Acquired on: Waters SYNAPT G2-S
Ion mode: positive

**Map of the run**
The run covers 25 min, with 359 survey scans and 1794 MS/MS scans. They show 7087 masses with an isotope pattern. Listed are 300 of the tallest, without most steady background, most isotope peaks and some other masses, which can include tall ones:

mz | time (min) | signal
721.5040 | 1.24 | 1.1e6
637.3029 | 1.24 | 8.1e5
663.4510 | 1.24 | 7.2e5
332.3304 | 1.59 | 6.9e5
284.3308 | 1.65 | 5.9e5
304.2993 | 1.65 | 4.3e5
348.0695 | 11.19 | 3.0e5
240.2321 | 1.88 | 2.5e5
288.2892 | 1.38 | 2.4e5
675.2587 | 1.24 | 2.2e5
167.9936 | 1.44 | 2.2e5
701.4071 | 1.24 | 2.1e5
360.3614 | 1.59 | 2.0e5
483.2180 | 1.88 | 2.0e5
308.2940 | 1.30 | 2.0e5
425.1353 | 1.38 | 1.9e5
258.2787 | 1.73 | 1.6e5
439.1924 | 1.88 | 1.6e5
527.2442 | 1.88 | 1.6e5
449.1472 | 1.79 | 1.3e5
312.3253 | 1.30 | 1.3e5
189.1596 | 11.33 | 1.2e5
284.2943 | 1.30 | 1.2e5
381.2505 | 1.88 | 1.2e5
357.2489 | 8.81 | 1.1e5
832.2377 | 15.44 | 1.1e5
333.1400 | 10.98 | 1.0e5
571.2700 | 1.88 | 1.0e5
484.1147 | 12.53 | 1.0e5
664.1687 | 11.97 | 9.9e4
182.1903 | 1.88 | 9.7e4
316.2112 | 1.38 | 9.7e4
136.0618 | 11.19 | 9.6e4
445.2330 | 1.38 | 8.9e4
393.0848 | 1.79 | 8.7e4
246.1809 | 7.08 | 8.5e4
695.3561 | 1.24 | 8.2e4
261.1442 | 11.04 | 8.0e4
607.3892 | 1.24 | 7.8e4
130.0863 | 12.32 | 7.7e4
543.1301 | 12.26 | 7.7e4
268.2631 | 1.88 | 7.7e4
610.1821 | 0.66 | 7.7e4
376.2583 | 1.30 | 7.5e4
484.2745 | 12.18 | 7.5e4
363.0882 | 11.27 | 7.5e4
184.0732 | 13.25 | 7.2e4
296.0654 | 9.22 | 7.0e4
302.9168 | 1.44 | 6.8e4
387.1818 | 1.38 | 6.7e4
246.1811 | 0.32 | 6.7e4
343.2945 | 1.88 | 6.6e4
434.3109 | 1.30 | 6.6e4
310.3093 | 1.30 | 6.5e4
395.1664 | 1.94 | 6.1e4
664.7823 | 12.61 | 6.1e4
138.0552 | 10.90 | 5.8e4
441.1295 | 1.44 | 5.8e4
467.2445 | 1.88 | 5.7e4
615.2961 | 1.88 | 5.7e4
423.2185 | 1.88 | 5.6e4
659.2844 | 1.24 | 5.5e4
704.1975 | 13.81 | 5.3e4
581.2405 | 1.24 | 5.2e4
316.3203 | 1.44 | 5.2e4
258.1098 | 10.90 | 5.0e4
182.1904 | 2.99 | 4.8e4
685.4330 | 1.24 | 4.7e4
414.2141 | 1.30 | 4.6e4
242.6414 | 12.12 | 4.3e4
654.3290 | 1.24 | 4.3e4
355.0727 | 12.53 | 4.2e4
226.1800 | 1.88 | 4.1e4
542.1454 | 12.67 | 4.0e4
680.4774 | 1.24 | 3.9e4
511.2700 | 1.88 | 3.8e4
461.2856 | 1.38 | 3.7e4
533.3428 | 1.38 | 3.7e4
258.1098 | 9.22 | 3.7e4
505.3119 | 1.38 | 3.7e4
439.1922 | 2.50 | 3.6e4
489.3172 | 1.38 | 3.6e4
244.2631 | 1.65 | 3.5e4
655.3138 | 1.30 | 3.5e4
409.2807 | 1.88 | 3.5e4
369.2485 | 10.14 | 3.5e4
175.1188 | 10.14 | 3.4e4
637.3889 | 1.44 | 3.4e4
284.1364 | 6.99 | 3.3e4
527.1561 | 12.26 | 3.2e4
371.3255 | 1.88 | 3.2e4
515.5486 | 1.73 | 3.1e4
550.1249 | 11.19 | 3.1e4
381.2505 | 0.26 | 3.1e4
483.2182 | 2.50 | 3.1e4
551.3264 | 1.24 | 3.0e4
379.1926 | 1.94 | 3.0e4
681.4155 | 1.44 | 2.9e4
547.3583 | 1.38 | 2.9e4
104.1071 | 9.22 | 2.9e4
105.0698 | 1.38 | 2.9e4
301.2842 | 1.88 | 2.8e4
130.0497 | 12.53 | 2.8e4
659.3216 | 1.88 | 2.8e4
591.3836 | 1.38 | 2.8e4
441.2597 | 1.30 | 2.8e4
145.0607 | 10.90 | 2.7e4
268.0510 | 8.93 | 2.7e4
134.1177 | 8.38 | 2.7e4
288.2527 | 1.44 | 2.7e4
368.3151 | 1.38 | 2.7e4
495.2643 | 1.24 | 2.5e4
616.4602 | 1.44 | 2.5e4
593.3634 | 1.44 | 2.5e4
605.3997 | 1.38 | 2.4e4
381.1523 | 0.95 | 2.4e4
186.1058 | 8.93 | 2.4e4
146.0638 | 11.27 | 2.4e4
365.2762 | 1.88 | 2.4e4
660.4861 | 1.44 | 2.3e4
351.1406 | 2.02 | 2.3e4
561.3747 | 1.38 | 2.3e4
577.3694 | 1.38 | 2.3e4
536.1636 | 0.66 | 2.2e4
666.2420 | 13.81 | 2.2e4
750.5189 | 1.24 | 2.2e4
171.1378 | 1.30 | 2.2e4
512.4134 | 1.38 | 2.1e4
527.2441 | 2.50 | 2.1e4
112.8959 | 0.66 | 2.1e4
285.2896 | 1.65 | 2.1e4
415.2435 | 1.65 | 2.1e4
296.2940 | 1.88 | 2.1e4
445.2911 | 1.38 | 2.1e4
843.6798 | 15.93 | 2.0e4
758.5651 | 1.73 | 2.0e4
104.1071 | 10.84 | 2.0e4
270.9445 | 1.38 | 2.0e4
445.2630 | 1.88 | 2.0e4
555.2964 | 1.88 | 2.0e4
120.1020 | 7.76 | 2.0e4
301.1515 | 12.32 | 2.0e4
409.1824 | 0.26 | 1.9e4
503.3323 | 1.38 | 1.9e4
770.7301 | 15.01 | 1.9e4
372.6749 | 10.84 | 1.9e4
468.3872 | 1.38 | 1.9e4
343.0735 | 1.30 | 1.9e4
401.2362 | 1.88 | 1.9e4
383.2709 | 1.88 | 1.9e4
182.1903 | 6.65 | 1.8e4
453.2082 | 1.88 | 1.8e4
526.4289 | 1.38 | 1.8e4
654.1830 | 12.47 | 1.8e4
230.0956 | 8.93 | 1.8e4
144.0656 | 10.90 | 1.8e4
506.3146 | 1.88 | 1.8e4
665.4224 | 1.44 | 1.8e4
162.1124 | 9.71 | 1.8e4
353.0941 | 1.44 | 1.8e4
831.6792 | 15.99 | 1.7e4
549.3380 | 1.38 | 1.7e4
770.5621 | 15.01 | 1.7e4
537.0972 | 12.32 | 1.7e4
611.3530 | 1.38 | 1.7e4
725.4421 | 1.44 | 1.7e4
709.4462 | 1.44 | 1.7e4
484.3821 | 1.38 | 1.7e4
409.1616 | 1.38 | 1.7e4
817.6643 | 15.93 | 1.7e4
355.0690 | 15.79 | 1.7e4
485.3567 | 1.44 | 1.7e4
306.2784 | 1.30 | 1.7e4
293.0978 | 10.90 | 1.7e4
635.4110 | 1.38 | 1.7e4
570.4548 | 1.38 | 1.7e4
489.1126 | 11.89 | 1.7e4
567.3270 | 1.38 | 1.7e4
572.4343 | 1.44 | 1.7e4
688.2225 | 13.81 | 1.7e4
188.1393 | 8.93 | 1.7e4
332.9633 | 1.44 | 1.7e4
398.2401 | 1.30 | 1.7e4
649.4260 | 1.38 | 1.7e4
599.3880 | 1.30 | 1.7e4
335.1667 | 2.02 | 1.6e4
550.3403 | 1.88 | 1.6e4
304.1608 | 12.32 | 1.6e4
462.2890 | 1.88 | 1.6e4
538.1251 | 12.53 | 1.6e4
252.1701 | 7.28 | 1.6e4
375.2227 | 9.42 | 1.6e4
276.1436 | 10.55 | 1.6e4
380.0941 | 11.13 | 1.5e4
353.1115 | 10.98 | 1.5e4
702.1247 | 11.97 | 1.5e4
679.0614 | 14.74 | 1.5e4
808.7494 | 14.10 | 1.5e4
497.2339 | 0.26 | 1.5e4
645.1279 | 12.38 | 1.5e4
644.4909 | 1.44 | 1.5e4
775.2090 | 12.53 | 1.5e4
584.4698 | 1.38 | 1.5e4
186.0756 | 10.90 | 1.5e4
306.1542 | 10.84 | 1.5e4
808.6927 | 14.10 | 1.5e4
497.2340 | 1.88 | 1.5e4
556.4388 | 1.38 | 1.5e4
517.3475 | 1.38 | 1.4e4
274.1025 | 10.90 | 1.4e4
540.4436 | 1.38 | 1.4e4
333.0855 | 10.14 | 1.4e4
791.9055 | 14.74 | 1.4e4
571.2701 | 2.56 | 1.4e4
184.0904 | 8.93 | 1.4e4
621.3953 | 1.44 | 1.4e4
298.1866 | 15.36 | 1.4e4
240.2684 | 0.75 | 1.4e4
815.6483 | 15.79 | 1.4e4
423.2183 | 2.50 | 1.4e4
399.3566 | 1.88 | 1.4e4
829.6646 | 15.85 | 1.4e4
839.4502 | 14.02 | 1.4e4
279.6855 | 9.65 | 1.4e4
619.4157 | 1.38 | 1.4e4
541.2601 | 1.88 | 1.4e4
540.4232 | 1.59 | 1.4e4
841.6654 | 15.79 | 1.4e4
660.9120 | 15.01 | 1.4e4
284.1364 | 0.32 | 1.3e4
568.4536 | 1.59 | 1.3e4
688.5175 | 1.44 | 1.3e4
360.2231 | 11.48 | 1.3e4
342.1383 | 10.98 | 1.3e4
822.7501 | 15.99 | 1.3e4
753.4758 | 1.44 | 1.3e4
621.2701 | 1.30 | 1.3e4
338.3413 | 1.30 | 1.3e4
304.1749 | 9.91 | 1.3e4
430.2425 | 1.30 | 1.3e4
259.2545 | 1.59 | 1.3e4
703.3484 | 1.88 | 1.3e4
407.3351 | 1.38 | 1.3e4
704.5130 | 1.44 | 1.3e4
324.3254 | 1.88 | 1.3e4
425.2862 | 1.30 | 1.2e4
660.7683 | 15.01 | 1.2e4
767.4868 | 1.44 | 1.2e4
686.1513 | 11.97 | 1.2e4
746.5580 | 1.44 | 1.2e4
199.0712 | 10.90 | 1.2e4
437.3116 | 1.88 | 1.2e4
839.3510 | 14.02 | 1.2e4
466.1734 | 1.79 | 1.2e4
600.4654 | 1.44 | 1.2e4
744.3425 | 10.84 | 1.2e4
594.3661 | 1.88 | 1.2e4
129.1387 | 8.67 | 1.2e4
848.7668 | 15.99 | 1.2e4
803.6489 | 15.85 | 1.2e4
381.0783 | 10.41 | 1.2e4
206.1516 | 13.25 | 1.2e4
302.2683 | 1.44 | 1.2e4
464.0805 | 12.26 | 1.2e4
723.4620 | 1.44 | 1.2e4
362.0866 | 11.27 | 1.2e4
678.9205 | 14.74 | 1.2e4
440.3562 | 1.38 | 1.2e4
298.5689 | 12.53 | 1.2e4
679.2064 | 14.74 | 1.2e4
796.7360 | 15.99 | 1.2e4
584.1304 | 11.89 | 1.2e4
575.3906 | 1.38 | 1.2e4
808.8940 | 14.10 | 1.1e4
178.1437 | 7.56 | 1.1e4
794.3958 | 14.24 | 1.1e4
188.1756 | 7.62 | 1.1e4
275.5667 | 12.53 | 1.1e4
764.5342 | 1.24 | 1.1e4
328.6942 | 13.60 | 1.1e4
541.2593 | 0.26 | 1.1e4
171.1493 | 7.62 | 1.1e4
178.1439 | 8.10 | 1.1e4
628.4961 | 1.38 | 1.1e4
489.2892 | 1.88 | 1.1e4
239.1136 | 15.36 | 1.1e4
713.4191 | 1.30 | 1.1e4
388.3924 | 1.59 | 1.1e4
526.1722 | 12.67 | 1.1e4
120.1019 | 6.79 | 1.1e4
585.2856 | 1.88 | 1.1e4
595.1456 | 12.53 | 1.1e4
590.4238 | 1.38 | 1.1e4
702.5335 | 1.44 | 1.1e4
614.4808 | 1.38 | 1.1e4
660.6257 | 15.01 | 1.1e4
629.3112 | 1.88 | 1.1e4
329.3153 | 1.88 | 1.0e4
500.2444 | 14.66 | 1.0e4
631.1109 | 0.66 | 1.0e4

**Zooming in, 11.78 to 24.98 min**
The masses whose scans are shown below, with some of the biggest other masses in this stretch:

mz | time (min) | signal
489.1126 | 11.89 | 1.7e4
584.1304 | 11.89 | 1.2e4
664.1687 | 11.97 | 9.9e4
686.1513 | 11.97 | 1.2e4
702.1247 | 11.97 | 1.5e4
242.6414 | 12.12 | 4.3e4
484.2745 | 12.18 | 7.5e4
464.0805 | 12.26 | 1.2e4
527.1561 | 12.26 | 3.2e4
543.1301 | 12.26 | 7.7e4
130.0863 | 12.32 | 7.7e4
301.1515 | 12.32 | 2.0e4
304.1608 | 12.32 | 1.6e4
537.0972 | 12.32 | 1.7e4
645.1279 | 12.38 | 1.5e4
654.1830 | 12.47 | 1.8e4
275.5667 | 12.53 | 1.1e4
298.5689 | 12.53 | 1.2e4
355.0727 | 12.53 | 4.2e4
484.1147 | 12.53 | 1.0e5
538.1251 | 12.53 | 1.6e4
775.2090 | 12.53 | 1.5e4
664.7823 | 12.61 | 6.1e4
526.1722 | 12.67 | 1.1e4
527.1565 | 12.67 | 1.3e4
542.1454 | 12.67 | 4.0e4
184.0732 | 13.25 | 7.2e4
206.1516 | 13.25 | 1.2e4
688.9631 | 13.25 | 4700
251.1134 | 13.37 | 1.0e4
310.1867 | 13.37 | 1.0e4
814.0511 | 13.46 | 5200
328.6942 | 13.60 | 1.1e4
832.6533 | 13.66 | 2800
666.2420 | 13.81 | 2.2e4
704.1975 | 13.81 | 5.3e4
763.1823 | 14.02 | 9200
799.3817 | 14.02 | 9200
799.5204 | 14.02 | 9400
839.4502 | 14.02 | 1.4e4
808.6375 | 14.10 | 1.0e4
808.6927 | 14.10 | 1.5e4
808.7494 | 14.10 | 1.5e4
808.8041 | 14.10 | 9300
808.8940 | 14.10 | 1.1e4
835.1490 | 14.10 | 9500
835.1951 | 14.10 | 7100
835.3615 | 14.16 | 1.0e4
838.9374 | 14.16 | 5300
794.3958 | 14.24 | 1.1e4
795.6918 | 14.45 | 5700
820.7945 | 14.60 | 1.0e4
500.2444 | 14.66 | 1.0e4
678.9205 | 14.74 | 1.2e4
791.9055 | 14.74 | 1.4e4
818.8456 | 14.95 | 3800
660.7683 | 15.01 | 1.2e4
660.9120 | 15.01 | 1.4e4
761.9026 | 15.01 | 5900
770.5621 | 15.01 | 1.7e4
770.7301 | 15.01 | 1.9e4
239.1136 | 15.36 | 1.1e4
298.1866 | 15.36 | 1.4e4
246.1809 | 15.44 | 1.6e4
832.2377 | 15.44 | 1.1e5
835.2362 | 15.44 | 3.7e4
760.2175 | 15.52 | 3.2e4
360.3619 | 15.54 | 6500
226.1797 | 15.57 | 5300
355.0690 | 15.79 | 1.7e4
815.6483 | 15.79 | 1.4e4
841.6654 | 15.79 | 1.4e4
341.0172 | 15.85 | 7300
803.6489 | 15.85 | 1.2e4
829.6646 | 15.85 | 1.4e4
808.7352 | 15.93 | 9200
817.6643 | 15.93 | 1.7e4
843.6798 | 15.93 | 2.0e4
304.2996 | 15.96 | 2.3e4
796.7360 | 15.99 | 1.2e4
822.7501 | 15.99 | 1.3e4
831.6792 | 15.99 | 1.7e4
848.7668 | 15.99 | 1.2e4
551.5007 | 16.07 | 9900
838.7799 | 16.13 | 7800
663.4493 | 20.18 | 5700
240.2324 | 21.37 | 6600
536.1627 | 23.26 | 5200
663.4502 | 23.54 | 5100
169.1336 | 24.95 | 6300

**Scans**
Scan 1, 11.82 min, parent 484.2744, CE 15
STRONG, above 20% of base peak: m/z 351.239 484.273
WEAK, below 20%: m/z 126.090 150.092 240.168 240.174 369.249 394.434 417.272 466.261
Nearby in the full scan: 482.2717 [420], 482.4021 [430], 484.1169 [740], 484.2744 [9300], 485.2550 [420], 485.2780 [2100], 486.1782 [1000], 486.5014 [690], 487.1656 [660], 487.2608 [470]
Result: Unassigned.

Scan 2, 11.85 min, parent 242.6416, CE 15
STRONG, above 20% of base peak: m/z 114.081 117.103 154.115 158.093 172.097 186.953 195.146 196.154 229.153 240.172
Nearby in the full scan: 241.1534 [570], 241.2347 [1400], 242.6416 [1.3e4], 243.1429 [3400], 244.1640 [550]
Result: No confident match or formula.

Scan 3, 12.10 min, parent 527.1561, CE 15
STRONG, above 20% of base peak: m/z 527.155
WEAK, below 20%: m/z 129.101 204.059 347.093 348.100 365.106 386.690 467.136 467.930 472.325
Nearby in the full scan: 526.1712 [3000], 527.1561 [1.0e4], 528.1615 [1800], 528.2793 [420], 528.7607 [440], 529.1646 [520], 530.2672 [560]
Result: Best formula C26H19FN8O4 as [M+H]+; not identified further.

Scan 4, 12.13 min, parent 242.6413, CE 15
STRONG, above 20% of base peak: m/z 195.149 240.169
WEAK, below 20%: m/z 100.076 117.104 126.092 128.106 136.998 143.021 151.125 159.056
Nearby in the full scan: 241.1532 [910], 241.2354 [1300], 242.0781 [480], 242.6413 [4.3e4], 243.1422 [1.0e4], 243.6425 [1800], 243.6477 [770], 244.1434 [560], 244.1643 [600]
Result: Likely multiply charged ion. This ion alone may not settle the call. Estimated probability 0.90.

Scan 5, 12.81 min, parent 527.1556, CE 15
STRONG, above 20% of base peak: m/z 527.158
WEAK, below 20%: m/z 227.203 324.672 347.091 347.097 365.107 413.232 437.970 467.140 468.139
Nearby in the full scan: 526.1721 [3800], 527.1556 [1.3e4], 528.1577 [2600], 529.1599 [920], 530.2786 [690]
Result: Ion formula C18H32NaO16+; adduct and structure open. This scan alone may not settle the call.

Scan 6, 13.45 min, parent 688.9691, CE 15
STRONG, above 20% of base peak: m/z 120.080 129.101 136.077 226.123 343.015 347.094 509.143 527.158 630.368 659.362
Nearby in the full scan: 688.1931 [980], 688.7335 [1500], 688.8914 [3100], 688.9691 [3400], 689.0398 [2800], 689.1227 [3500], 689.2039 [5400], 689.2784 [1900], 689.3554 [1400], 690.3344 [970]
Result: Fragments with one fitting formula: 136.077 C8H10NO+. Commonly read as 136.077 (tyrosine immonium), though other structures fit. The spectrum may be mixed.

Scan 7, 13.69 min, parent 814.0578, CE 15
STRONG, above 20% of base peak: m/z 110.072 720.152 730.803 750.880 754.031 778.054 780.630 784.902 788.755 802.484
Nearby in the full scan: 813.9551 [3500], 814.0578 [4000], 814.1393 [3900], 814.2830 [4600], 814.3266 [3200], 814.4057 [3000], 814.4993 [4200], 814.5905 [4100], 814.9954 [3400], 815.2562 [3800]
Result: Unknown. The spectrum may be mixed.

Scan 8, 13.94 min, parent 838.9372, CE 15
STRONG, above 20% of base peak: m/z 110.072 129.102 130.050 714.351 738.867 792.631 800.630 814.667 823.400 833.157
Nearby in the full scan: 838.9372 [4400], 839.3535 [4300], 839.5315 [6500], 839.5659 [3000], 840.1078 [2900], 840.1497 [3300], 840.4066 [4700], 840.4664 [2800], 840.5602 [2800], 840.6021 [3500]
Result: Fragments with one fitting formula: 130.050 C5H8NO3+. The spectrum may be mixed.

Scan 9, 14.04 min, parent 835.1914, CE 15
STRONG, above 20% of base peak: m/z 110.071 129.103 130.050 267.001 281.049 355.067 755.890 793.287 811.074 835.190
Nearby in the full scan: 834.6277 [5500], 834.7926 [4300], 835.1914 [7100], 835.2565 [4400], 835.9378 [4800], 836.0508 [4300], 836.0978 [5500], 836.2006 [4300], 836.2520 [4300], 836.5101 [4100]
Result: Fragments with one fitting formula: 130.050 C5H8NO3+. The spectrum may be mixed.

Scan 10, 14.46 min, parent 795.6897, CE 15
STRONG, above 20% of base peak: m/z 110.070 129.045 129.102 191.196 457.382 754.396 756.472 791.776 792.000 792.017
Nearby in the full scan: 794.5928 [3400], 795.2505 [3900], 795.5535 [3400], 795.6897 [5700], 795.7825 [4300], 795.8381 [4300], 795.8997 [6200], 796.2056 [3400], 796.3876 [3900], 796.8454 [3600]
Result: Fragments with one fitting formula: 129.045 C8H5N2+. The spectrum may be mixed.

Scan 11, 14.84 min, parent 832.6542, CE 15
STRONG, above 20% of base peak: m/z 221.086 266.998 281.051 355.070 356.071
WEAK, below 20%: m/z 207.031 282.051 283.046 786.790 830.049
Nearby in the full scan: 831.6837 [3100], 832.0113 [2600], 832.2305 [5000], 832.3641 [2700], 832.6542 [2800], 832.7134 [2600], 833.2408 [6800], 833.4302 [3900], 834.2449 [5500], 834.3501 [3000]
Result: No confident match or formula. The spectrum may be mixed.

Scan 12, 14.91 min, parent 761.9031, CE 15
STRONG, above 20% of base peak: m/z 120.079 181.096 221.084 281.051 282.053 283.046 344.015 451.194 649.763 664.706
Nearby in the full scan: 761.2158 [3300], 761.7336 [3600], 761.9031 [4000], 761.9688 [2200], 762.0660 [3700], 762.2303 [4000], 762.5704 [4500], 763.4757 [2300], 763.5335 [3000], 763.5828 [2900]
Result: Likely multiply charged ion. This ion alone may not settle the call. Estimated probability 0.90. The spectrum may be mixed.

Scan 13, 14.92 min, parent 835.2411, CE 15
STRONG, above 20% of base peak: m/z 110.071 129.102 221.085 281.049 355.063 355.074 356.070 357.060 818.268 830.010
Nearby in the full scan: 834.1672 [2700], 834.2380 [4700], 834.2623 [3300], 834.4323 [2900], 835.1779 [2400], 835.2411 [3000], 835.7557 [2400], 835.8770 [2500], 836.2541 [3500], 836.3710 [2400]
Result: Likely siloxane background ion. This scan alone may not settle the call. Estimated probability 0.93. The spectrum may be mixed.

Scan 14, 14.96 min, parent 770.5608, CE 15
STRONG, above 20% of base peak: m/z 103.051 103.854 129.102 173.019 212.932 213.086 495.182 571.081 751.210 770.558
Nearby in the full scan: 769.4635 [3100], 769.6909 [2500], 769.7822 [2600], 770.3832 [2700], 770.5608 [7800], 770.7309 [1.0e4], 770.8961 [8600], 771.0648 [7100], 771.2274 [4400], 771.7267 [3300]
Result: Likely multiply charged ion. This ion alone may not settle the call. Estimated probability 0.90. The spectrum may be mixed.

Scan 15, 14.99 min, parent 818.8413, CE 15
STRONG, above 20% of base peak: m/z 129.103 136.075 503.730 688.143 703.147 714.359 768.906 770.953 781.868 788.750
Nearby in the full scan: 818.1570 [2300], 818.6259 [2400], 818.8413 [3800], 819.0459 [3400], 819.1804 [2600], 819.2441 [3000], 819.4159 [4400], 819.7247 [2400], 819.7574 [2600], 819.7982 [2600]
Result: Fragments with one fitting formula: 129.103 C6H13N2O+. The spectrum may be mixed.

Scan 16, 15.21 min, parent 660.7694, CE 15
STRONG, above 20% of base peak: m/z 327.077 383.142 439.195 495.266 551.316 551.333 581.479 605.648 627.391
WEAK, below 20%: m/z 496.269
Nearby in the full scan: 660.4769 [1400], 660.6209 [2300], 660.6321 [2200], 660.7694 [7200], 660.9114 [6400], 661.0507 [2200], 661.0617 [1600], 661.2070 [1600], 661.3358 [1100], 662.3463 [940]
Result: Not annotated. The spectrum may be mixed.

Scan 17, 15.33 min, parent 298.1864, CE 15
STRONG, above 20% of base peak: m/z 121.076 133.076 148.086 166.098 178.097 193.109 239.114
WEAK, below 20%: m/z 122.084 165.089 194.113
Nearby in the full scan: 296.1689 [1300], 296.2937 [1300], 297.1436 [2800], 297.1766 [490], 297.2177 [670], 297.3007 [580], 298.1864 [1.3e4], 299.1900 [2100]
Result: Assigned product ions: 239.114 C10H15N4O3+, 193.109 C9H13N4O+, 178.097 C9H12N3O+, 166.098 C8H12N3O+, 148.086 C8H10N3+, 121.076 C7H9N2+. Tentative composition C13H24N5O3+. Estimated probability 0.71.
Chance of each structure for C13H24N5O3 [M]+:
- 0.29 Diphthamide, C[N+](C)(C)C(CCc1nc(CC(N)C(=O)O)c[nH]1)C(N)=O
- 0.71 something else

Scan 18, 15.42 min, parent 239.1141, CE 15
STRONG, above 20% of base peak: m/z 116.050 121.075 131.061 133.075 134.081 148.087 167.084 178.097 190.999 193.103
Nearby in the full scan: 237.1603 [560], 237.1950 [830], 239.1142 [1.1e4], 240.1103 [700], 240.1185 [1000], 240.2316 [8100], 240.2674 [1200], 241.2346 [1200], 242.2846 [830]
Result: Fragments with one fitting formula: 134.081 C5H12NO3+, 116.050 C8H6N+.

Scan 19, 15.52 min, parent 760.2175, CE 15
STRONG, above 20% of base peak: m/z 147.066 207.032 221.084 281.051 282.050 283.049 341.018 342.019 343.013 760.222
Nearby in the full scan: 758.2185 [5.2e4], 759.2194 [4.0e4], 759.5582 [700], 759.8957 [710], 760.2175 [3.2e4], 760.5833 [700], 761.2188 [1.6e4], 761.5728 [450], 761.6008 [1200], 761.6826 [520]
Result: Likely siloxane background ion. Estimated probability 0.95.

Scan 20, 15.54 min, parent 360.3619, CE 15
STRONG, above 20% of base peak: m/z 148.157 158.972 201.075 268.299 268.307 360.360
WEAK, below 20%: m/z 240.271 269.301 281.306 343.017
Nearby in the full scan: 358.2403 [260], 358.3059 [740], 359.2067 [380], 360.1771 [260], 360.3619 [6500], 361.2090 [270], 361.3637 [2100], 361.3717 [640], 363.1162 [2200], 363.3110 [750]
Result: Tentative composition C25H46N+. Much of the strong signal is not assigned to this ion.

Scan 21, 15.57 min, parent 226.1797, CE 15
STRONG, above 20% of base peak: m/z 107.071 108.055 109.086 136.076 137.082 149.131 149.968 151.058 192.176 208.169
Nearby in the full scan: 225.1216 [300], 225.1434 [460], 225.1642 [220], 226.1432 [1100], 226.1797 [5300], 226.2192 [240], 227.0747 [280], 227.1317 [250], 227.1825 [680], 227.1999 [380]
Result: Tentative composition C13H24NO2+. Much of the strong signal is not assigned to this ion.

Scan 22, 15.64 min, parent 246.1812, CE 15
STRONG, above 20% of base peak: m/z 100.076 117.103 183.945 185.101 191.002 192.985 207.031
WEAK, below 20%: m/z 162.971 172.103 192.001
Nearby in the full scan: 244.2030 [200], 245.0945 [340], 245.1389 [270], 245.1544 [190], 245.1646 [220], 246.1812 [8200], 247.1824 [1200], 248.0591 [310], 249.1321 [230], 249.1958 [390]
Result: Fragments with one fitting formula: 117.103 C5H13N2O+, 100.076 C5H10NO+.

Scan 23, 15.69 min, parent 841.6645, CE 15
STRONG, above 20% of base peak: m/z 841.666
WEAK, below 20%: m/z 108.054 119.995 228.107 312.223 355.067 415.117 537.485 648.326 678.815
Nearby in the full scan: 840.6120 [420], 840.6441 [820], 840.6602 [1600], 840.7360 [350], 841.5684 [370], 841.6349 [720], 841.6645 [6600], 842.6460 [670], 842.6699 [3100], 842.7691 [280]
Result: Ion formula C51H94KO6+; adduct and structure open. This ion alone may not settle the call.

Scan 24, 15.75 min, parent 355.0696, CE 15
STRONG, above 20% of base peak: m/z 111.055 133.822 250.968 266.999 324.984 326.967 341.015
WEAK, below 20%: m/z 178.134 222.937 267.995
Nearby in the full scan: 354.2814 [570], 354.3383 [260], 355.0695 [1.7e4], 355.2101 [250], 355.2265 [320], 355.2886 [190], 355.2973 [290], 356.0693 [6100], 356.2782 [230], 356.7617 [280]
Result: No confident match or formula.

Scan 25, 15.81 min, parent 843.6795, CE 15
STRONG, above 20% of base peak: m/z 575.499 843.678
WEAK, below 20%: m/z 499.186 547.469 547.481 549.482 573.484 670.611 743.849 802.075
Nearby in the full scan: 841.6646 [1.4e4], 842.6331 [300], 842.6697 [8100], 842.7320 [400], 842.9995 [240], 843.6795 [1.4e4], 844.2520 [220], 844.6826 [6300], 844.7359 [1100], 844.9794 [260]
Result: Tentative composition C51H96KO6+. This ion alone may not settle the call.

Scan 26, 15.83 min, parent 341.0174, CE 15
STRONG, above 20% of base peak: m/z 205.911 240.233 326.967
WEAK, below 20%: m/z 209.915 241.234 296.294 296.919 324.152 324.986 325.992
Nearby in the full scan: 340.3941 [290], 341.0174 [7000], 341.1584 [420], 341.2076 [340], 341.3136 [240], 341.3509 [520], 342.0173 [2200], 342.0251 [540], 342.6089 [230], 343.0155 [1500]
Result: Likely inorganic or metal-containing ion. This scan alone may not settle the call. Estimated probability 0.77.

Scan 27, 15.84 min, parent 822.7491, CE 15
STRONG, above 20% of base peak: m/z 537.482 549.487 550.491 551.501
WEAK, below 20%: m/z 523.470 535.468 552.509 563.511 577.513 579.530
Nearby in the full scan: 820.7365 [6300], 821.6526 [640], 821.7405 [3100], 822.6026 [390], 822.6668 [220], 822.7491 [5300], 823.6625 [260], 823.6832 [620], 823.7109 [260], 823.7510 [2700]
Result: Assigned ions: 551.501 C35H67O4+, 549.487 C35H65O4+, 523.470 C33H63O4+. Lipid: TG 48:1 (C51H96O6, [M+NH4]+).

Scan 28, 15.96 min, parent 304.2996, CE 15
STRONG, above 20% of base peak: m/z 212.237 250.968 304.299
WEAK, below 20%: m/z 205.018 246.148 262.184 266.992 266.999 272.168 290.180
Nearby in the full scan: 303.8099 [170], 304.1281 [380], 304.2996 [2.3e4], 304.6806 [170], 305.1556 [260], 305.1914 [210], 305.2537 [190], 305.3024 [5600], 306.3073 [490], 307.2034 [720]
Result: [M]+ of C21H38N; a weak lead is Benzododecinium, CCCCCCCCCCCC[N+](C)(C)Cc1ccccc1 or something close to it.

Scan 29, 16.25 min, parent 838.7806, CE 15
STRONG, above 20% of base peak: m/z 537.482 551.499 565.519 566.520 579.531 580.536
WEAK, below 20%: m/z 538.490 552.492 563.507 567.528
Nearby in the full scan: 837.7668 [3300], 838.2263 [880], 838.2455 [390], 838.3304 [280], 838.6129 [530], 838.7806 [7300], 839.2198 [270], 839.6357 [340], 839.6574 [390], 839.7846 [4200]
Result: Level 3: TG 49:0 | C52H100O6 | [M+NH4]+.

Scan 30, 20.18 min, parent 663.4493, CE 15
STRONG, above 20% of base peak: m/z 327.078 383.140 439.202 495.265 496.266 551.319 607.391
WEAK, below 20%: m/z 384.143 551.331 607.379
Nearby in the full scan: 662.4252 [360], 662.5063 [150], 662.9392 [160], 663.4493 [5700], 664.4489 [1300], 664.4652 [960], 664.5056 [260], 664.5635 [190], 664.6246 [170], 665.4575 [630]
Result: Fragments: 495.265 C30H40O4P+, 439.202 C26H32O4P+, 383.140 C22H24O4P+, 327.078 C18H16O4P+. [M+H]+ of C42H63O4P; probably Tris(2,4-di-tert-butylphenyl)phosphate, CC(C)(C)c1ccc(OP(=O)(Oc2ccc(C(C)(C)C)cc2C(C)(C)C)Oc2ccc(C(C)(C)C)cc2C(C)(C)C)c(C(C)(C)C)c1 or a near isomer. Estimated probability 0.71. Likely class: Organic phosphoric acids and derivatives.
Chance of each structure for C42H63O4P [M+H]+:
- 0.40 Tris(2,4-di-tert-butylphenyl)phosphate, CC(C)(C)c1ccc(OP(=O)(Oc2ccc(C(C)(C)C)cc2C(C)(C)C)Oc2ccc(C(C)(C)C)cc2C(C)(C)C)c(C(C)(C)C)c1
- 0.60 something else

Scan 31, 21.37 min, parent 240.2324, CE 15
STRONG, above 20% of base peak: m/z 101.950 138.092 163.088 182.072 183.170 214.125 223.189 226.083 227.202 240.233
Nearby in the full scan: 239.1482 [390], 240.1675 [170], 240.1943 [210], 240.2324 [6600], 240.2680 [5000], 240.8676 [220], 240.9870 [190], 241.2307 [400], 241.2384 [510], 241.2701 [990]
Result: Tentative composition C15H30NO+. This scan alone may not settle the call. Much of the strong signal is not assigned to this ion. The spectrum may be mixed.

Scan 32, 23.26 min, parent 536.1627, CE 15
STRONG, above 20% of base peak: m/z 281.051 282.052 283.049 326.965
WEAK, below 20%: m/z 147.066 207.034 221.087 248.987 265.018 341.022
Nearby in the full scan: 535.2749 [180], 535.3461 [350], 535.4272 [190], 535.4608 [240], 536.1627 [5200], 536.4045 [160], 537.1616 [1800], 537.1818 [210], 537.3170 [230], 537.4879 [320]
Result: Likely siloxane background ion. Estimated probability 0.95.

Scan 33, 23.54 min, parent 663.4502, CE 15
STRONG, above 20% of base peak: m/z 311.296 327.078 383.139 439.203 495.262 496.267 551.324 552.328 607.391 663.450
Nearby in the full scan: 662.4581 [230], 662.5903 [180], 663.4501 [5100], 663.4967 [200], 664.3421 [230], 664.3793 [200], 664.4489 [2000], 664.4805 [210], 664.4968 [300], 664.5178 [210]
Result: Assigned product ions: 607.391 C38H56O4P+, 439.203 C26H32O4P+, 383.139 C22H24O4P+, 327.078 C18H16O4P+. Ion formula C42H64O4P+; adduct and structure open.

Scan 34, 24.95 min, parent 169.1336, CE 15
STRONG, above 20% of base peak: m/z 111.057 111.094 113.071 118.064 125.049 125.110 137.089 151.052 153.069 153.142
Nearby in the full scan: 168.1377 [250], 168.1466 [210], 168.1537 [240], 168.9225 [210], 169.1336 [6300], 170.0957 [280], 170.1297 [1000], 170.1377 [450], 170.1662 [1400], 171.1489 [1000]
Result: Precursor loses C4H8 to 113.071. Fragments with one fitting formula: 113.071 C5H9N2O+.

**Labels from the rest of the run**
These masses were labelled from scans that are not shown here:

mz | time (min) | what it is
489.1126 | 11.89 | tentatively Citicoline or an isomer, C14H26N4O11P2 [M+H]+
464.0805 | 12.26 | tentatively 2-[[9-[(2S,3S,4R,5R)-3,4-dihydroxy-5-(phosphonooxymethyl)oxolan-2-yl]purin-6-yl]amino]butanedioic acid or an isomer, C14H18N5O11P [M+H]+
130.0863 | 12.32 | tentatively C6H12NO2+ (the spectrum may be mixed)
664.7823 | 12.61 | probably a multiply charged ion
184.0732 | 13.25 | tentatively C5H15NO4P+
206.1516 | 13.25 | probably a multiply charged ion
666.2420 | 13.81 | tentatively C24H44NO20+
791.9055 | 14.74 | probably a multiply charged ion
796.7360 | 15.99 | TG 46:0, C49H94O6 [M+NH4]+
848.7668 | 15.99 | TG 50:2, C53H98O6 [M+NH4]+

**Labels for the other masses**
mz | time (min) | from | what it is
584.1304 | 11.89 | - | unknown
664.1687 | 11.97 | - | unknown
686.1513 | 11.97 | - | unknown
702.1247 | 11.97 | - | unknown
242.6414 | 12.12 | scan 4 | probably a multiply charged ion
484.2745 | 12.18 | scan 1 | unknown
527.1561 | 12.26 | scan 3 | probably C26H19FN8O4 [M+H]+
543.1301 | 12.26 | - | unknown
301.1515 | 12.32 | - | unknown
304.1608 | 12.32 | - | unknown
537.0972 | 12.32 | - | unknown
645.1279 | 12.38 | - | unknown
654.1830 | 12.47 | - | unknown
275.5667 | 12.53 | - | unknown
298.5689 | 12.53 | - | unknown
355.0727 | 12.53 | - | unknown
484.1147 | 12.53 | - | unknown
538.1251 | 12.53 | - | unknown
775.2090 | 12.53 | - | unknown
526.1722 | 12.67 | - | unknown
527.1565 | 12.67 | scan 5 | probably C18H32NaO16+
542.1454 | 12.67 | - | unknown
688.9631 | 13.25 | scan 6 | unknown
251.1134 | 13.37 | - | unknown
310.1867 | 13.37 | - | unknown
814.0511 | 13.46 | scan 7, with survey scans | probably an isotope peak of 813.7298
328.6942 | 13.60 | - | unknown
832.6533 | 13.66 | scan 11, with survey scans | probably an isotope peak of 831.6383
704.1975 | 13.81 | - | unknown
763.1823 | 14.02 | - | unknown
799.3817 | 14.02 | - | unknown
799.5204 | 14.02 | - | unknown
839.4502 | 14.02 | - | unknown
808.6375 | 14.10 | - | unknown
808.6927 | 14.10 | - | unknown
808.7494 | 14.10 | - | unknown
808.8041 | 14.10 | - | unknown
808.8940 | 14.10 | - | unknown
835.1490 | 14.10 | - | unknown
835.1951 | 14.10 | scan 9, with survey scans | probably an isotope peak of 834.8550
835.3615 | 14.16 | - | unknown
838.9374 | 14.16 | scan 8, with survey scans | probably an isotope peak of 838.4337
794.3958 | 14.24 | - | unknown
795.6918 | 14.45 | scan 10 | unknown
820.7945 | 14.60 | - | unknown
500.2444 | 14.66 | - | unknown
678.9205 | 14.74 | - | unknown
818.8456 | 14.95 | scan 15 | unknown
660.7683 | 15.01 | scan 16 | unknown
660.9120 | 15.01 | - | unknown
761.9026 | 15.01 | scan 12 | probably a multiply charged ion
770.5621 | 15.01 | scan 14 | probably a multiply charged ion
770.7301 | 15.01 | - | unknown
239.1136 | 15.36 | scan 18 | unknown
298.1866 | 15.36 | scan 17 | tentatively C13H24N5O3+
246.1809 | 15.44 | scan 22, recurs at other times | unknown (perhaps background, or a peak's tail)
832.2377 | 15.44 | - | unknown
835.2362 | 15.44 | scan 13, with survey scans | probably an isotope peak of 832.2377
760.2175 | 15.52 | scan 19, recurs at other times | probably a siloxane background ion (perhaps background, or a peak's tail)
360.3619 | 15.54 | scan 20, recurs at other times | tentatively C25H46N+ (the spectrum may be mixed) (perhaps background, or a peak's tail)
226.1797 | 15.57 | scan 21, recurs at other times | tentatively C13H24NO2+ (the spectrum may be mixed) (perhaps background, or a peak's tail)
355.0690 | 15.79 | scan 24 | unknown
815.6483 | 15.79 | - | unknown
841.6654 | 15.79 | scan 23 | probably C51H94KO6+
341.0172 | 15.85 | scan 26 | probably an inorganic or metal-containing ion
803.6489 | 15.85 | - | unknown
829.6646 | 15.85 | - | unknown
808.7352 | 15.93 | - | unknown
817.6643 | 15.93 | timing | probably [M+K]+ of the molecule that gives 796.7360 (TG 46:0)
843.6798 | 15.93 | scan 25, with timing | probably [M+K]+ of the molecule that gives 822.7501 (TG 48:1)
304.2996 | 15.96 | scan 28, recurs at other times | tentatively Benzododecinium or an isomer, C21H38N [M]+, usually a lab contaminant (perhaps background, or a peak's tail)
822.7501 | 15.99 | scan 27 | TG 48:1, C51H96O6 [M+NH4]+
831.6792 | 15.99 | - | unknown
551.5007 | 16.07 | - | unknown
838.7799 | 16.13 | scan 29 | TG 49:0, C52H100O6 [M+NH4]+
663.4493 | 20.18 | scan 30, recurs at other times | likely Tris(2,4-di-tert-butylphenyl)phosphate or an isomer, C42H63O4P [M+H]+, usually a lab contaminant (perhaps background, or a peak's tail)
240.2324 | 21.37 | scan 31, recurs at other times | tentatively C15H30NO+ (the spectrum may be mixed) (perhaps background, or a peak's tail)
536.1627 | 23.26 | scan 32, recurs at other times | probably a siloxane background ion (perhaps background, or a peak's tail)
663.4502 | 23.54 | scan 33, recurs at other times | probably C42H64O4P+ (perhaps background, or a peak's tail)
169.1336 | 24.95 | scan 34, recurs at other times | unknown (perhaps background, or a peak's tail)

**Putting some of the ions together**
- At 15.99 min, 2 masses probably come from one molecule, TG 48:1 (C51H96O6): 822.7501 [M+NH4]+ and 843.6798 [M+K]+.
- At 15.99 min, 2 masses probably come from one molecule, TG 46:0 (C49H94O6): 796.7360 [M+NH4]+ and 817.6643 [M+K]+.